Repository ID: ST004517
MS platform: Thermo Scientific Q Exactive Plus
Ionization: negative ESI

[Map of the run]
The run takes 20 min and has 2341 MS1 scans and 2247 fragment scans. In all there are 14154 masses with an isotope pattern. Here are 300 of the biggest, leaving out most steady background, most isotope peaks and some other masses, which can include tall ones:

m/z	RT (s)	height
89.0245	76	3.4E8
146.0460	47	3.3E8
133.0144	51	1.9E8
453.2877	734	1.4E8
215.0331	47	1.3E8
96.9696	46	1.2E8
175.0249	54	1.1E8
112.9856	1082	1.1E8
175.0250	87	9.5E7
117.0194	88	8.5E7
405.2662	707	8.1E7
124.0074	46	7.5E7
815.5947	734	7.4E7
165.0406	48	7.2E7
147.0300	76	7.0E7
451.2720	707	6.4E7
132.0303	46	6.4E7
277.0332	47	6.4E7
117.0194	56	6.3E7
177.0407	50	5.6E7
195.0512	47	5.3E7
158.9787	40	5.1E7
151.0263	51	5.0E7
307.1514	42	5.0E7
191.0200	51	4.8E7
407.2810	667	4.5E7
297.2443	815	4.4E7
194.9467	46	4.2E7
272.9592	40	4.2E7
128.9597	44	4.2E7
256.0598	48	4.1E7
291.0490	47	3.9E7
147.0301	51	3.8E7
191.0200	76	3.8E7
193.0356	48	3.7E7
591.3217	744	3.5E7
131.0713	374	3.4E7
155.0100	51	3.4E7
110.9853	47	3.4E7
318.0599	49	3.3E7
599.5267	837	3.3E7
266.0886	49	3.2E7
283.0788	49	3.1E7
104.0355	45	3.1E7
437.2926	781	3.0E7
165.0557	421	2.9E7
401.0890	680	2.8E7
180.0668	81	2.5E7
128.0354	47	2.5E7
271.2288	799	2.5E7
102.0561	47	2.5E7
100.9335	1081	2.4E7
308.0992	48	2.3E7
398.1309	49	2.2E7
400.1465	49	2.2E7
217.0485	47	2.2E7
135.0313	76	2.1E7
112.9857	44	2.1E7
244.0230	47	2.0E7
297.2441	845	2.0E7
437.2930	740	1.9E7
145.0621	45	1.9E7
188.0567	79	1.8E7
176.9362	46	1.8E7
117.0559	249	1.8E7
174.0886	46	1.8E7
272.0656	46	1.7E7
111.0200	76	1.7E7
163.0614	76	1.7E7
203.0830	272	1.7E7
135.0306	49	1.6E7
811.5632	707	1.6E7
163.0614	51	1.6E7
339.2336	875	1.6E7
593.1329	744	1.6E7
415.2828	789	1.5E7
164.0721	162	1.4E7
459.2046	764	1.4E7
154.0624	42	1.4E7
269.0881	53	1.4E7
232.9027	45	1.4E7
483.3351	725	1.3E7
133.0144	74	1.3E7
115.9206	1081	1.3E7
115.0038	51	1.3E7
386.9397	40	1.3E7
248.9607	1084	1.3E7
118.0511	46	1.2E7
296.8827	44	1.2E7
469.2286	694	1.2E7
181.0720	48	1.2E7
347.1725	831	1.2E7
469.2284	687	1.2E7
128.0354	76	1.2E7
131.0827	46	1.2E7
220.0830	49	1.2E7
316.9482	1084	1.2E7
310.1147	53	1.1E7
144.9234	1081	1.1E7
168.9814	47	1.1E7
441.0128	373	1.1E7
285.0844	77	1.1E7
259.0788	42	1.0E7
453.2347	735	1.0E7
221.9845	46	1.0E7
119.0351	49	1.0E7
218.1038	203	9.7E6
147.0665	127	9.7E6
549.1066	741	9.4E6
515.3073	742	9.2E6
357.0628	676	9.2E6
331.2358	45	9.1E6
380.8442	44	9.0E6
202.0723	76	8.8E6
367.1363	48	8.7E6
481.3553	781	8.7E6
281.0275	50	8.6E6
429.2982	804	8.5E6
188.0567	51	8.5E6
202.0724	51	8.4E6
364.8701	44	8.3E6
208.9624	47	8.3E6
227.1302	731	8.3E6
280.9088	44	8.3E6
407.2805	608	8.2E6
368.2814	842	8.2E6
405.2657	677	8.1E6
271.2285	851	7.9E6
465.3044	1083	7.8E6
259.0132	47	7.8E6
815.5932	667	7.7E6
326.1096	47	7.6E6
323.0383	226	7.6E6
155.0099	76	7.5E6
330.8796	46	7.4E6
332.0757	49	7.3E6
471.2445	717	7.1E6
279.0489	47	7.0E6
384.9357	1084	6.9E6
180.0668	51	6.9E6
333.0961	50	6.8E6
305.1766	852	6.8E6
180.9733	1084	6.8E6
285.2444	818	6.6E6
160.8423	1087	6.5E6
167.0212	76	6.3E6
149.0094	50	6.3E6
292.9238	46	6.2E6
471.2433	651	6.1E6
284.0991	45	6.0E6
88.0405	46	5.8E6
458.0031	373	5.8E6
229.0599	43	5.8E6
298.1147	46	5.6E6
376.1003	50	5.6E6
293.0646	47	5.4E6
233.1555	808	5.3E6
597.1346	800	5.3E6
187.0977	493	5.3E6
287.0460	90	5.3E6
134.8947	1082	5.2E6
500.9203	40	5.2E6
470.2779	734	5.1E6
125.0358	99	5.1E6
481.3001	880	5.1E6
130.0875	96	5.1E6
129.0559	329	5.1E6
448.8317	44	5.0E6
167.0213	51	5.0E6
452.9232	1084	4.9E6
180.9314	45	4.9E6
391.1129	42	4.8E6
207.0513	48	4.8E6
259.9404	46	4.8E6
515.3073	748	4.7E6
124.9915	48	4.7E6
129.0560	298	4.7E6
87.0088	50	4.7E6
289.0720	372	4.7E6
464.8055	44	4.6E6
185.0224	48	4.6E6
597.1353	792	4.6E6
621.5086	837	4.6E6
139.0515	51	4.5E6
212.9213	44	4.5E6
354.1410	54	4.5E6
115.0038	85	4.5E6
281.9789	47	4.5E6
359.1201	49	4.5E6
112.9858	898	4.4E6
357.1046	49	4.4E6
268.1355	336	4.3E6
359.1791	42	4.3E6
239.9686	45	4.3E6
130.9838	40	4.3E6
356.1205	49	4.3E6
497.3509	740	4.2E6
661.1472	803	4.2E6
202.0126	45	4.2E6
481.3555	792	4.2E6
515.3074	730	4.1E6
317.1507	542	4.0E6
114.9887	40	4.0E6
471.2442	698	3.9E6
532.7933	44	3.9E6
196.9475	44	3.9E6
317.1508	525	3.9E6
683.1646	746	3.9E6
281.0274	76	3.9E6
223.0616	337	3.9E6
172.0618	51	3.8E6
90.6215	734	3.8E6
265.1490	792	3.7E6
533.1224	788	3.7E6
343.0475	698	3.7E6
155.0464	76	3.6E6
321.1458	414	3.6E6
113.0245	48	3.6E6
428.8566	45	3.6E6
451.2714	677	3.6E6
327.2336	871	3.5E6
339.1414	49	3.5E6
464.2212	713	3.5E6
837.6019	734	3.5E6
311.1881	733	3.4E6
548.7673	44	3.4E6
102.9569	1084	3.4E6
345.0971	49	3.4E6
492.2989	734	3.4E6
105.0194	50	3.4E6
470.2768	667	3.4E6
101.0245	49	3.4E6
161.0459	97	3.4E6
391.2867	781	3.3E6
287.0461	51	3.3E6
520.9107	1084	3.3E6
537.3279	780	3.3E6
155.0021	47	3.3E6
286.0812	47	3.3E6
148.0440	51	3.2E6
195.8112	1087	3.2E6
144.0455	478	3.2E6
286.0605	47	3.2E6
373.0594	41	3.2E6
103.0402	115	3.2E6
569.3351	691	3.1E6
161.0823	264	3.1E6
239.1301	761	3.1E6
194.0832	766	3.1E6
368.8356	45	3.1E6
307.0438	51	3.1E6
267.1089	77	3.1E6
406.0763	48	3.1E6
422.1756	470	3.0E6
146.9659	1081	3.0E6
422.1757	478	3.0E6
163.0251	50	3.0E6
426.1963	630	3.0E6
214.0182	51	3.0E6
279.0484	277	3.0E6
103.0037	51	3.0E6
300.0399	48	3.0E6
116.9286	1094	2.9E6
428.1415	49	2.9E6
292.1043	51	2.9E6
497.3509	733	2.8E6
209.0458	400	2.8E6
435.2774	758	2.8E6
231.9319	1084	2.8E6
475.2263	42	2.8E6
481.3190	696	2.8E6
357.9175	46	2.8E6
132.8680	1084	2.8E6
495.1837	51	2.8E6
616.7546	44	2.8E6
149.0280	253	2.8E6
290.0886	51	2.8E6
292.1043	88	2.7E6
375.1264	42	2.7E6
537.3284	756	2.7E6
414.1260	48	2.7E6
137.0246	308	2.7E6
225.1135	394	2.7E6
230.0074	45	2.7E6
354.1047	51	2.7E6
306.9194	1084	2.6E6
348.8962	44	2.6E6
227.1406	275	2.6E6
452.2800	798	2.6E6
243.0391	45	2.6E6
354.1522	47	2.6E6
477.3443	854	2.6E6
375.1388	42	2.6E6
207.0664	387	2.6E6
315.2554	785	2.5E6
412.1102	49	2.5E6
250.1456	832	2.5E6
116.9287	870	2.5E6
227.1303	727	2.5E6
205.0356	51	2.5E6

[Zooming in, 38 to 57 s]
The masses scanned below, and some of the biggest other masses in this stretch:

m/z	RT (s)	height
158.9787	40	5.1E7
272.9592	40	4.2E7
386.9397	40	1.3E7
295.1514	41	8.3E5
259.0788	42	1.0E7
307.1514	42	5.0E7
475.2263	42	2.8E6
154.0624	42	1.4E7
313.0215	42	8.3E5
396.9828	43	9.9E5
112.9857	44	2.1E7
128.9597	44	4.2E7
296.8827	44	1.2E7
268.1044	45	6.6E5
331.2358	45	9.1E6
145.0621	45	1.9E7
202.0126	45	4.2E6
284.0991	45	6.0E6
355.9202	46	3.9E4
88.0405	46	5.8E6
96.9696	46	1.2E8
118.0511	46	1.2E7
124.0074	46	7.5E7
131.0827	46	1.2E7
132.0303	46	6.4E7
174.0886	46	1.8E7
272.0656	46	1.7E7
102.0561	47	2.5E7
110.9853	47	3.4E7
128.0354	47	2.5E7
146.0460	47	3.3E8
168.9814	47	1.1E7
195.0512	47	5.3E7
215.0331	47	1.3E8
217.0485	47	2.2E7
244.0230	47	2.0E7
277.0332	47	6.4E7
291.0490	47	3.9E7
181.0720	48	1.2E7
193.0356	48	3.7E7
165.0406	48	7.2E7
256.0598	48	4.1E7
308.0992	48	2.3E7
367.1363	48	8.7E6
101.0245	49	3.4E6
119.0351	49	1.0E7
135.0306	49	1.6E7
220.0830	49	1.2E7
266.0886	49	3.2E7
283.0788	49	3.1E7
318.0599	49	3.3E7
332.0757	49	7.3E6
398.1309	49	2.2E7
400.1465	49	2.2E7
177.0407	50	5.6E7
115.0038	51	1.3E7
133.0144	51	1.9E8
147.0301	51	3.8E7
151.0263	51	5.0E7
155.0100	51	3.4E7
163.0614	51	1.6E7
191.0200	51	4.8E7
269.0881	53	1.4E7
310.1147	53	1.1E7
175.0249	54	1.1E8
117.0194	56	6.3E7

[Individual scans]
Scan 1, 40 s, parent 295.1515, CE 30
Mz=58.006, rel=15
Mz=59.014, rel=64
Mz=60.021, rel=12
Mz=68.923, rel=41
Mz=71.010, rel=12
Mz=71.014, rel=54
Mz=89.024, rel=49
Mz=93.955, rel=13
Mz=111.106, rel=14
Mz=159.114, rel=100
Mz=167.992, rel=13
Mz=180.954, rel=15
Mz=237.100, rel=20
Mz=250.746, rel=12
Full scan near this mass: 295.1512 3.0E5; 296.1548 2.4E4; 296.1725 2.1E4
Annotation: Tentative formulas, best first: C11H23N2O7- 0.68. If C11H23N2O7-: assigned product ions: 159.114 C7H15N2O2-, 89.024 C3H5O3-, 71.014 C3H3O2-, 59.014 C2H3O2-.

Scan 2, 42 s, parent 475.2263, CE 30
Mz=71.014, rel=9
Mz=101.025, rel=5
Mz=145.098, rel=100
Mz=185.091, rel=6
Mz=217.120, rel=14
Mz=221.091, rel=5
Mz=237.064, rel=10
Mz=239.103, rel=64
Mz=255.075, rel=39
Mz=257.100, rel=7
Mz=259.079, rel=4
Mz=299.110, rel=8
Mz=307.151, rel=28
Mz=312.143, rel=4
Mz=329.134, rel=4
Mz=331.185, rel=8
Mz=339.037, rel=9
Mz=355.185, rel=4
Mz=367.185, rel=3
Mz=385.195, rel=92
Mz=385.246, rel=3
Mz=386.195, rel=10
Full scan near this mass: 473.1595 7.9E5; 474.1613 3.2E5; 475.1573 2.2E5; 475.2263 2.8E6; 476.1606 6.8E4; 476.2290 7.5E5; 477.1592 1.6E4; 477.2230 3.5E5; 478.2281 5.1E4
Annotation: Unknown.

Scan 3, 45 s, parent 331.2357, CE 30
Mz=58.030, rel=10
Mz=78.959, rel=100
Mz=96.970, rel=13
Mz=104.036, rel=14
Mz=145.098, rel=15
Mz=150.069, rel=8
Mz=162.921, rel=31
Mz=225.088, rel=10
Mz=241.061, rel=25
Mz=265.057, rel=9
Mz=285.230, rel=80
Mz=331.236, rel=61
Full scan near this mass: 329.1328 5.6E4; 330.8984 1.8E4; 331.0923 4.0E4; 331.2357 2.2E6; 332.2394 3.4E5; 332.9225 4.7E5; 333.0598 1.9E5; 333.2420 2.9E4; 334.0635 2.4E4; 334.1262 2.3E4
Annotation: Precursor loses CH2O2 to 285.230.

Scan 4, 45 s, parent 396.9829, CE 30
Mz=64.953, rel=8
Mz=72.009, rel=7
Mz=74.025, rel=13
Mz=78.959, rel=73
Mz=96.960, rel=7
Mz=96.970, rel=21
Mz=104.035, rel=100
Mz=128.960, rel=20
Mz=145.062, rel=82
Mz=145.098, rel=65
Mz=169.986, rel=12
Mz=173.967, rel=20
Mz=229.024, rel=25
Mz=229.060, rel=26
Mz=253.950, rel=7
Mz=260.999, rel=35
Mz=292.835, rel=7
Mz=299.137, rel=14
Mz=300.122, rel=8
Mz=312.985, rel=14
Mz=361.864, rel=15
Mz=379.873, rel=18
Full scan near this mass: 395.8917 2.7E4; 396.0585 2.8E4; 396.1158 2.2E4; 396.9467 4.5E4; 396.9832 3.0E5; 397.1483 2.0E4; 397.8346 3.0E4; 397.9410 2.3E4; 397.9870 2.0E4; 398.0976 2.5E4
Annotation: Unknown.

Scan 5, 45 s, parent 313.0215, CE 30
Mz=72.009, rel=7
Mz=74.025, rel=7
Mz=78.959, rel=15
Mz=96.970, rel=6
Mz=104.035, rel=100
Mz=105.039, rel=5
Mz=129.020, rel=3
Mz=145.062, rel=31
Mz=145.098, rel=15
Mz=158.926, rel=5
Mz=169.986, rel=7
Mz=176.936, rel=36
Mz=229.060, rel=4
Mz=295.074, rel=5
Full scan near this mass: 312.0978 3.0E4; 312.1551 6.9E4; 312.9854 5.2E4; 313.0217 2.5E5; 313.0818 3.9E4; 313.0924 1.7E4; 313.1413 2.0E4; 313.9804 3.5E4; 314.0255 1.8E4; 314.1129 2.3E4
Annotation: No confident match or formula.

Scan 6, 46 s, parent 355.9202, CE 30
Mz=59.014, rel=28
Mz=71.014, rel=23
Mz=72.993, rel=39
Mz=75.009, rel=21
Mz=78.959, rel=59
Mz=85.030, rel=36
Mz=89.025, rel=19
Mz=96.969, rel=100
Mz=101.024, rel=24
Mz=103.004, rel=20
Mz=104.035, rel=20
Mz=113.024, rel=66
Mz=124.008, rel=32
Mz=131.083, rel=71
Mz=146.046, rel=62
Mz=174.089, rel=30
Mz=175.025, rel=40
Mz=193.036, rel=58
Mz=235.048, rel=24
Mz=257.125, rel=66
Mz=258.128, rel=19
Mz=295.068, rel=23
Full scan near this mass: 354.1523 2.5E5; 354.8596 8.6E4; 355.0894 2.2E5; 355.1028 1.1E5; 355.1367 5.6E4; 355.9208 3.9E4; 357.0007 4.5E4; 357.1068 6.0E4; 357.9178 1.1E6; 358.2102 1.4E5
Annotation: Not annotated.

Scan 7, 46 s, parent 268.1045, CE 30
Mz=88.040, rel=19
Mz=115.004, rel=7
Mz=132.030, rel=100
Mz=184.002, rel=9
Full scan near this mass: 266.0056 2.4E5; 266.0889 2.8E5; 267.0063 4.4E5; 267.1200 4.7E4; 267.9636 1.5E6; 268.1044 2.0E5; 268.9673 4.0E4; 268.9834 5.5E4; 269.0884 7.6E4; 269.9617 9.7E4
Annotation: Best ion formula, uncertain: C9H18NO8-. A better scan would help confirm this. The spectrum may be mixed.
Annotated peaks: m/z 88.040 C3H6NO2-; m/z 115.004 C4H3O4-; m/z 132.030 C4H6NO4-

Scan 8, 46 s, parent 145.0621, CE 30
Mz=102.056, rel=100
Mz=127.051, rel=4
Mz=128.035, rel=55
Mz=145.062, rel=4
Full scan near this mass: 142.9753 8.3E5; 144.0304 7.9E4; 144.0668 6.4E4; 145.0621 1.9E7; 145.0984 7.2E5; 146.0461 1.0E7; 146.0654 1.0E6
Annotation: [M-H]- of C5H10N2O3, probably Glutamine, NC(=O)CCC(N)C(=O)O. Class: Carboxylic acids and derivatives.
Structure candidates for C5H10N2O3 [M-H]-, most likely first: Glutamine, NC(=O)CCC(N)C(=O)O, p=0.83; none of these, p=0.17
Annotated peaks: m/z 102.056 C4H8NO2- (HNCO lost); m/z 128.035 C5H6NO3- (NH3 lost); m/z 145.062 C5H9N2O3- precursor

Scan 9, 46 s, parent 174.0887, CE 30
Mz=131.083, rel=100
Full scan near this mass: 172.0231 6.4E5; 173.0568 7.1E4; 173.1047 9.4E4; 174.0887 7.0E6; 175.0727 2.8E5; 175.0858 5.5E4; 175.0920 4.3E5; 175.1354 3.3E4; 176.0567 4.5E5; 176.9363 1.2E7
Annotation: [M-H]- of C6H13N3O3, probably Citrulline, NC(=O)NCCCC(N)C(=O)O. Class: Carboxylic acids and derivatives.
Structure candidates for C6H13N3O3 [M-H]-, most likely first: Citrulline, NC(=O)NCCCC(N)C(=O)O, p=0.75; none of these, p=0.25
Annotated peaks: m/z 131.083 C5H11N2O2- (HNCO lost)

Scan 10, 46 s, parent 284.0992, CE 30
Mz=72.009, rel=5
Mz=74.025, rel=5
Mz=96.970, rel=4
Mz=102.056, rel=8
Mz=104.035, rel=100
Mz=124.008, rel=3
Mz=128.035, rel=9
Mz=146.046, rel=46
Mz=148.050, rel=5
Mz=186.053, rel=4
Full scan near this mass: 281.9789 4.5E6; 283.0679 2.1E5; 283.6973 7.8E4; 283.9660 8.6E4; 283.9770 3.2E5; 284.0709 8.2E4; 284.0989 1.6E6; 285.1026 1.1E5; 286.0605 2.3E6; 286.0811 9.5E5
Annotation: Ion C9H18NO9-, likely [M-H]- of C9H19NO9; structure open.
Structure candidates for C9H19NO9 [M-H]-, most likely first: O=C(O)C(CO)NC(O)C(O)C(O)C(O)C(O)CO (in silico), p=0.15; none of these, p=0.85
Annotated peaks: m/z 72.009 C2H2NO2-; m/z 74.025 C2H4NO2-; m/z 102.056 C4H8NO2-; m/z 104.035 C3H6NO3-; m/z 128.035 C5H6NO3-; m/z 146.046 C5H8NO4-

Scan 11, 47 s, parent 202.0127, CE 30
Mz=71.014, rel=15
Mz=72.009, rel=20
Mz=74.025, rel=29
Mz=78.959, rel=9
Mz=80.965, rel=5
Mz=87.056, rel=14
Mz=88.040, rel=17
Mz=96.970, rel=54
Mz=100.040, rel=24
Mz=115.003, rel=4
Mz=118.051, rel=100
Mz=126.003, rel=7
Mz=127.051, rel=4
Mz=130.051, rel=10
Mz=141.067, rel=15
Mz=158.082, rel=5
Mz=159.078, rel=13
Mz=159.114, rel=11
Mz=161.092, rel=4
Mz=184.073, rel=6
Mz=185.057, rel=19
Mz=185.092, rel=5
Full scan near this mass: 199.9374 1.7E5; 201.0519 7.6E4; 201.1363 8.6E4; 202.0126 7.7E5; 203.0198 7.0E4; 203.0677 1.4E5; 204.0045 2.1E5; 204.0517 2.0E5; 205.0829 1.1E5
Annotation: No annotation.

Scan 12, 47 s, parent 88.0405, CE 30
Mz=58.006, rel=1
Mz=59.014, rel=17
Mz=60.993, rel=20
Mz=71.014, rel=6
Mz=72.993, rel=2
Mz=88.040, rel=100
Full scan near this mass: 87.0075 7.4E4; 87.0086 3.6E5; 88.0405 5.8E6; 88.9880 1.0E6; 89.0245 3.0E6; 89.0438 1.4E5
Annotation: Ion formula C3H6NO2-; adduct and structure open. Possibly formed in the source.
Annotated peaks: m/z 59.014 C2H3O2- (CH3N lost); m/z 71.014 C3H3O2- (NH3 lost); m/z 88.040 C3H6NO2- precursor

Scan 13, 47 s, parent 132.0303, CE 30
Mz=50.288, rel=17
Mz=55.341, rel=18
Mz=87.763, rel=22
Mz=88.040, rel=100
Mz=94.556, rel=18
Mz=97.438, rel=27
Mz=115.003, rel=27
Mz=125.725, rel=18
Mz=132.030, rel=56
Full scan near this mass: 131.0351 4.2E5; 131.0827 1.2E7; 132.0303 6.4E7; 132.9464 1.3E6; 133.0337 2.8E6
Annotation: Aspartic acid, NC(CC(=O)O)C(=O)O; C4H7NO4, [M-H]-. No standard was run. Class: Carboxylic acids and derivatives.
Structure candidates for C4H7NO4 [M-H]-, most likely first: Aspartic acid, NC(CC(=O)O)C(=O)O, p=0.96; none of these, p=0.04
Annotated peaks: m/z 88.040 C3H6NO2- (CO2 lost); m/z 115.003 C4H3O4- (NH3 lost); m/z 132.030 C4H6NO4- precursor

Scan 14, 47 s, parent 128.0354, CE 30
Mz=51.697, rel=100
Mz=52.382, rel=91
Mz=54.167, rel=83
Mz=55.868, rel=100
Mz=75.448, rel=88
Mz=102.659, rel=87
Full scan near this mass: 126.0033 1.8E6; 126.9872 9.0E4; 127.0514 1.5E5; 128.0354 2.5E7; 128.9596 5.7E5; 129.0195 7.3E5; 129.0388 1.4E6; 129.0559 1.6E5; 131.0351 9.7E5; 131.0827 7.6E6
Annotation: Appears at about the same time as scan 8, whose fragments include this mass, so it may be a piece broken off in the ion source. Going by this scan only: Ion formula C5H6NO3-; adduct and structure open. This ion alone may not settle the call. Much of the strong signal is not assigned to this ion.

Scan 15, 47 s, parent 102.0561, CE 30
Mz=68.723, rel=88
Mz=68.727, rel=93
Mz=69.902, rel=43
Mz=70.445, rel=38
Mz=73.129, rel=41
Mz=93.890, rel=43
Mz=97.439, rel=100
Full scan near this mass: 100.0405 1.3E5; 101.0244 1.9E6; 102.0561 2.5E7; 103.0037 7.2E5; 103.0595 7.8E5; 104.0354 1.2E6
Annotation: Appears at about the same time as scan 8, whose fragments include this mass, so it may be a piece formed before the scan. Going by this scan only: Ion formula C4H8NO2-; adduct and structure open. Possibly formed in the source. Much of the strong signal is not assigned to this ion.

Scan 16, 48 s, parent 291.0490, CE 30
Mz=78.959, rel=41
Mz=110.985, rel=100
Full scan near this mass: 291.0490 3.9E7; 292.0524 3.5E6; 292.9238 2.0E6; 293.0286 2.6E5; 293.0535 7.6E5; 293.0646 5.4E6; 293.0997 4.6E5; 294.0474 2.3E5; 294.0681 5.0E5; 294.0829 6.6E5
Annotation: Ion C7H16O10P-, likely [M-H]- of C7H17O10P; structure open. Class: Organic phosphoric acids and derivatives.
Structure candidates for C7H17O10P [M-H]-, most likely first: COP(=O)(O)OC(O)C(O)C(O)C(O)C(O)CO (in silico), p=0.15; none of these, p=0.85
Annotated peaks: m/z 78.959 O3P-; m/z 110.985 CH4O4P-

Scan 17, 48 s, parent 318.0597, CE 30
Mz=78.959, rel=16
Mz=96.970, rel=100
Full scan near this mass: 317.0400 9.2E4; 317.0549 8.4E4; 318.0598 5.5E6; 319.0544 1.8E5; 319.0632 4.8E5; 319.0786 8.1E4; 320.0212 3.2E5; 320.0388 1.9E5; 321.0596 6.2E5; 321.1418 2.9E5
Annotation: Ion C8H17NO10P-, likely [M-H]- of C8H18NO10P; structure open.
Structure candidates, most likely first: Glucosamine 6-phosphate, NC1C(O)OC(COP(=O)(O)O)C(O)C1O as [M+CH3COO]-, p=0.10; N-Gluconyl ethanolamine phosphate, O=C(NCCOP(=O)(O)O)C(O)C(O)C(O)C(O)CO as [M-H]-, p=0.04; none of these, p=0.86
Annotated peaks: m/z 78.959 O3P-; m/z 96.970 H2O4P-

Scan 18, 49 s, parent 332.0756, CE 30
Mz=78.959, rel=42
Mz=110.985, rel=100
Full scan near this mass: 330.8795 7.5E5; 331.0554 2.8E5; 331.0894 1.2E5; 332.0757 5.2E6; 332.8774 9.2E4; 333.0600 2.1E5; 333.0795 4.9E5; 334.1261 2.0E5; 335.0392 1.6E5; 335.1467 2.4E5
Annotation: Best ion formula, uncertain: C9H19NO10P-.
Structure candidates for C8H18NO8P [M+HCOO]-, most likely first: COP(=O)(NC1OC(CO)C(O)C(O)C1O)OC, p=0.10; none of these, p=0.90
Annotated peaks: m/z 78.959 O3P-; m/z 110.985 CH4O4P-

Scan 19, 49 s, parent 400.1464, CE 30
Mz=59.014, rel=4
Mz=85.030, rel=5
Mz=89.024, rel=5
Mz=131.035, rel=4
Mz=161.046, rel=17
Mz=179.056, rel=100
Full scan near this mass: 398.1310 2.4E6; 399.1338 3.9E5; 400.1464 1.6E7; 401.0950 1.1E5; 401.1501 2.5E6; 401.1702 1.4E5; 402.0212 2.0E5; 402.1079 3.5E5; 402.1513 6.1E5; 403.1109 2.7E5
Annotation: Best ion formula, uncertain: C14H26NO12-.
Annotated peaks: m/z 85.030 C4H5O2-; m/z 89.024 C3H5O3-; m/z 161.046 C6H9O5-; m/z 179.056 C6H11O6-

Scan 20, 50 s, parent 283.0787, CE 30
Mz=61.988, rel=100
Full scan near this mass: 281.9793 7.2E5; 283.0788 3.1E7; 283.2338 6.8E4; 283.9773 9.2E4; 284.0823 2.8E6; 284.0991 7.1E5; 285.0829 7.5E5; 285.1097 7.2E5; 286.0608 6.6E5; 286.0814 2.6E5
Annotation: Best ion formula, uncertain: C8H15N2O9-. A better scan would help confirm this.

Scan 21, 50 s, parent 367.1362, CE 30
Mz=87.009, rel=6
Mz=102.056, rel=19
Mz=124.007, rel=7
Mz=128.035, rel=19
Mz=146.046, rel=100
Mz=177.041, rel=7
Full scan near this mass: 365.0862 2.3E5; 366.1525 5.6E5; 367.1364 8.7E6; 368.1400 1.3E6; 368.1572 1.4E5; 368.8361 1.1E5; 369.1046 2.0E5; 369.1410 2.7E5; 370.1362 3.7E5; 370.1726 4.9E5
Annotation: Best ion formula, uncertain: C13H23N2O10-. This ion alone may not settle the call.
Annotated peaks: m/z 87.009 C3H3O3-; m/z 102.056 C4H8NO2-; m/z 128.035 C5H6NO3-; m/z 146.046 C5H8NO4-; m/z 177.041 C6H9O6-

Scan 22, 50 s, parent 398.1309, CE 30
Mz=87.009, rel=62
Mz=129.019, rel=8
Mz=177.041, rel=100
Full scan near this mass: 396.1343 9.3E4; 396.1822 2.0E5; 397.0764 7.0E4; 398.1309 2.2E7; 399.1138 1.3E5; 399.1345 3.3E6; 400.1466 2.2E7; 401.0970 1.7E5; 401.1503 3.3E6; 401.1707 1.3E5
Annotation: Best ion formula, uncertain: C14H24NO12-.
Annotated peaks: m/z 87.009 C3H3O3-; m/z 129.019 C5H5O4-; m/z 177.041 C6H9O6-

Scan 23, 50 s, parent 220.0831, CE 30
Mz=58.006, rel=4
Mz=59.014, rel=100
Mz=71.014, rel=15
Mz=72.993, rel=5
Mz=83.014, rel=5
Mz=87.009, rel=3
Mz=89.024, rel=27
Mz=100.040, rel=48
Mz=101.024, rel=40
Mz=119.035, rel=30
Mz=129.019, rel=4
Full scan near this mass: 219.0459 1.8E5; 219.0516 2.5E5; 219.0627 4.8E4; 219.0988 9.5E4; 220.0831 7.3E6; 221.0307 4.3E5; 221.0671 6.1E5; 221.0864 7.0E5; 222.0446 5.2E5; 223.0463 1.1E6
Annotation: [M-H]-, C8H15NO6, CC(O)=NC1C(O)OC(CO)C(O)C1O, N-acetylglucosamine [level 2] Could also be N-Acetyl-D-Mannosamine (CC(O)=NC(C=O)C(O)C(O)C(O)CO).
Annotated peaks: m/z 59.014 C2H3O2-; m/z 71.014 C3H3O2-; m/z 72.993 C2HO3-; m/z 83.014 C4H3O2-; m/z 89.024 C3H5O3-; m/z 100.040 C4H6NO2-; m/z 101.024 C4H5O3-; m/z 119.035 C4H7O4-

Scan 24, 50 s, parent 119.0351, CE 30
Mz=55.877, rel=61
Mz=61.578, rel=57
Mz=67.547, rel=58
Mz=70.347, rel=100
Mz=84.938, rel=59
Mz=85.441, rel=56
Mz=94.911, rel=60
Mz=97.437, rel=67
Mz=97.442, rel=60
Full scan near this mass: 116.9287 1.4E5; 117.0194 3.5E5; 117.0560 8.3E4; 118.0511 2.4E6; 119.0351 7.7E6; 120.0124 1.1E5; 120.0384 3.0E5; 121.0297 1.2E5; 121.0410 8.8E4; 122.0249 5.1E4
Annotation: Comes out with scan 23, whose fragments include this mass, so it may be a piece formed before the scan. Going by this scan only: Best ion formula, uncertain: C4H7O4-. A better scan would help confirm this. Much of the strong signal is not assigned to this ion.

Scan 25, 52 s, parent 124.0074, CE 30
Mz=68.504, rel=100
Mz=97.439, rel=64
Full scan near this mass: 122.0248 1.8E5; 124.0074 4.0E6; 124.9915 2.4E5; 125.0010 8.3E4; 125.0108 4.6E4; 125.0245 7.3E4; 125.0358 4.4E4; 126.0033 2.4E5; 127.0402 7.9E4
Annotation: Ion formula C2H6NO3S-; adduct and structure open. A better scan would help confirm this. Much of the strong signal is not assigned to this ion.

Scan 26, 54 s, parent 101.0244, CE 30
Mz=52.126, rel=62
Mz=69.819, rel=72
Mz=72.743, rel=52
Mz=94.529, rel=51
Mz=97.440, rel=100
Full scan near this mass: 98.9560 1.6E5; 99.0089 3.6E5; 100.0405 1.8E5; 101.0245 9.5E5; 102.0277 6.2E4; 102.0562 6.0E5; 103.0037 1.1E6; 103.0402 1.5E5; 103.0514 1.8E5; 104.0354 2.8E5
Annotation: Appears at about the same time as scan 23, whose fragments include this mass, so it may be a piece formed before the scan. From this scan alone: Ion formula C4H5O3-; adduct and structure open. Possibly formed in the source. Much of the strong signal is not assigned to this ion.

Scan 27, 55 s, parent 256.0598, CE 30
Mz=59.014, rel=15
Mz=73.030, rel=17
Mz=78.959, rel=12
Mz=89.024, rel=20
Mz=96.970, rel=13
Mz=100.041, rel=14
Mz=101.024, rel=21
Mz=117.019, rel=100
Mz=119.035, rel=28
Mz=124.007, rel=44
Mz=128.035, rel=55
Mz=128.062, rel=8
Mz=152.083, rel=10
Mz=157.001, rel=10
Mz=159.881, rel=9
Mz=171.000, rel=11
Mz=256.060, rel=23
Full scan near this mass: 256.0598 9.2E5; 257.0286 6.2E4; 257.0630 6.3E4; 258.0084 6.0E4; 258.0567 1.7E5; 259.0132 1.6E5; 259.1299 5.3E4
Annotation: Elutes with scan 23, and together they fit one molecule, C8H15NO6, as [M-H]- there and [M+Cl]- here. Tentatively N-acetylglucosamine, CC(=O)NC1C(O)OC(CO)C(O)C1O (C8H15NO6, [M+Cl]-). Class: Organooxygen compounds. A better scan would help confirm this.
Structure candidates for C8H15NO6 [M+Cl]-, most likely first: N-acetylglucosamine, CC(=O)NC1C(O)OC(CO)C(O)C1O, p=0.54; N-Acetyl-D-Mannosamine, CC(=O)NC(C=O)C(O)C(O)C(O)CO, p=0.13; none of these, p=0.33
Annotated peaks: m/z 59.014 C2H3O2-; m/z 73.030 C3H5O2-; m/z 78.959 CClO2-; m/z 89.024 C3H5O3-; m/z 96.970 CH2ClO3-; m/z 100.041 C4H6NO2-; m/z 101.024 C4H5O3-; m/z 117.019 C4H5O4-; m/z 119.035 C4H7O4-; m/z 128.035 C5H6NO3-; m/z 256.060 C8H15ClNO6- precursor

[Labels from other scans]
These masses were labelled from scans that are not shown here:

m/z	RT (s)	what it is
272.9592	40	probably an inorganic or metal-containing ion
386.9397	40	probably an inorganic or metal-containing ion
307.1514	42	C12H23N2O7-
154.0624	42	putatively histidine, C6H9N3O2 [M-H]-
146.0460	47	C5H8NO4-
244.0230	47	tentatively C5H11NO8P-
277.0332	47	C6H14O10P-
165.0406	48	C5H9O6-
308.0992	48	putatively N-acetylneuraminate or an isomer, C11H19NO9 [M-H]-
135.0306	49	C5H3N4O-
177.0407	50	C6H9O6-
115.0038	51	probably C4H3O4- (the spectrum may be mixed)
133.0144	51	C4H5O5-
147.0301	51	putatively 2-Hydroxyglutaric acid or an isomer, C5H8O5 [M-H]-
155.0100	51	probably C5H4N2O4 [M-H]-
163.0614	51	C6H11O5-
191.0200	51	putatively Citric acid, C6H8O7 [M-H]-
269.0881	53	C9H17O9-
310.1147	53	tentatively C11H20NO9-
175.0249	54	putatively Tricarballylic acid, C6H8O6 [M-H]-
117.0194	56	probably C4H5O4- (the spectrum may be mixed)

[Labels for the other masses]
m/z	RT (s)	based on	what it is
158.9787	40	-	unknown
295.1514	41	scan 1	unknown
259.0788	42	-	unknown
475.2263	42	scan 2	unknown
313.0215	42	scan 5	unknown
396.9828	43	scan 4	unknown
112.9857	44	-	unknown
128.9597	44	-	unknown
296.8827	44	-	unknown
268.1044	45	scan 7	tentatively C9H18NO8- (the spectrum may be mixed)
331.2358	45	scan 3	unknown
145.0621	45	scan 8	likely Glutamine, C5H10N2O3 [M-H]-
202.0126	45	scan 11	unknown
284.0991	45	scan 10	probably C9H19NO9 [M-H]-
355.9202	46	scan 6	unknown
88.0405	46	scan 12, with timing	C3H6NO2-, probably an in-source fragment of the molecule that gives 132.0303 (Aspartic acid)
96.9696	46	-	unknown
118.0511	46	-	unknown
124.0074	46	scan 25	probably C2H6NO3S- (the spectrum may be mixed)
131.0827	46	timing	probably an in-source fragment of the molecule that gives 174.0886 (likely Citrulline)
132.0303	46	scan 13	Aspartic acid, C4H7NO4 [M-H]-
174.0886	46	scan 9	likely Citrulline, C6H13N3O3 [M-H]-
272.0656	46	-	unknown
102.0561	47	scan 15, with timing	C4H8NO2-, probably an in-source fragment of the molecule that gives 145.0621 (likely Glutamine)
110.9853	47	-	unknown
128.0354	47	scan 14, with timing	C5H6NO3-, probably an in-source fragment of the molecule that gives 145.0621 (likely Glutamine)
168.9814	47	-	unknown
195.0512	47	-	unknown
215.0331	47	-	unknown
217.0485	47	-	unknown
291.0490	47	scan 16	probably C7H17O10P [M-H]-
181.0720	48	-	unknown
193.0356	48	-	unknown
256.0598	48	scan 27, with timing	probably [M+Cl]- of the molecule that gives 220.0830 (putatively N-acetylglucosamine or an isomer)
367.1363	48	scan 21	tentatively C13H23N2O10-
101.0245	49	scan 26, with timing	C4H5O3-, probably an in-source fragment of the molecule that gives 220.0830 (putatively N-acetylglucosamine or an isomer)
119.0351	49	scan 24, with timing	C4H7O4-, probably an in-source fragment of the molecule that gives 220.0830 (putatively N-acetylglucosamine or an isomer)
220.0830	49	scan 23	putatively N-acetylglucosamine or an isomer, C8H15NO6 [M-H]-
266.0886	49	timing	probably [M+HCOO]- of the molecule that gives 220.0830 (putatively N-acetylglucosamine or an isomer)
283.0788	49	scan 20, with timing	probably [M+NO3]- of the molecule that gives 220.0830 (putatively N-acetylglucosamine or an isomer)
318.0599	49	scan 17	probably C8H18NO10P [M-H]-
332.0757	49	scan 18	tentatively C9H19NO10P-
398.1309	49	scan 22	tentatively C14H24NO12-
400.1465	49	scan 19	tentatively C14H26NO12-
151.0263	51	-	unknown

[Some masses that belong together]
- At 45 s, 3 masses probably come from one molecule, likely Glutamine (C5H10N2O3): 145.0621 [M-H]-, 102.0561 fragment and 128.0354 fragment.
- At 46 s, 2 masses probably come from one molecule, Aspartic acid (C4H7NO4): 132.0303 [M-H]- and 88.0405 fragment.
- At 46 s, 2 masses probably come from one molecule, likely Citrulline (C6H13N3O3): 174.0886 [M-H]- and 131.0827 fragment.
- At 49 s, 6 masses probably come from one molecule, putatively N-acetylglucosamine or an isomer (C8H15NO6): 220.0830 [M-H]-, 266.0886 [M+HCOO]-, 256.0598 [M+Cl]-, 283.0788 [M+NO3]-, 101.0245 fragment and 119.0351 fragment.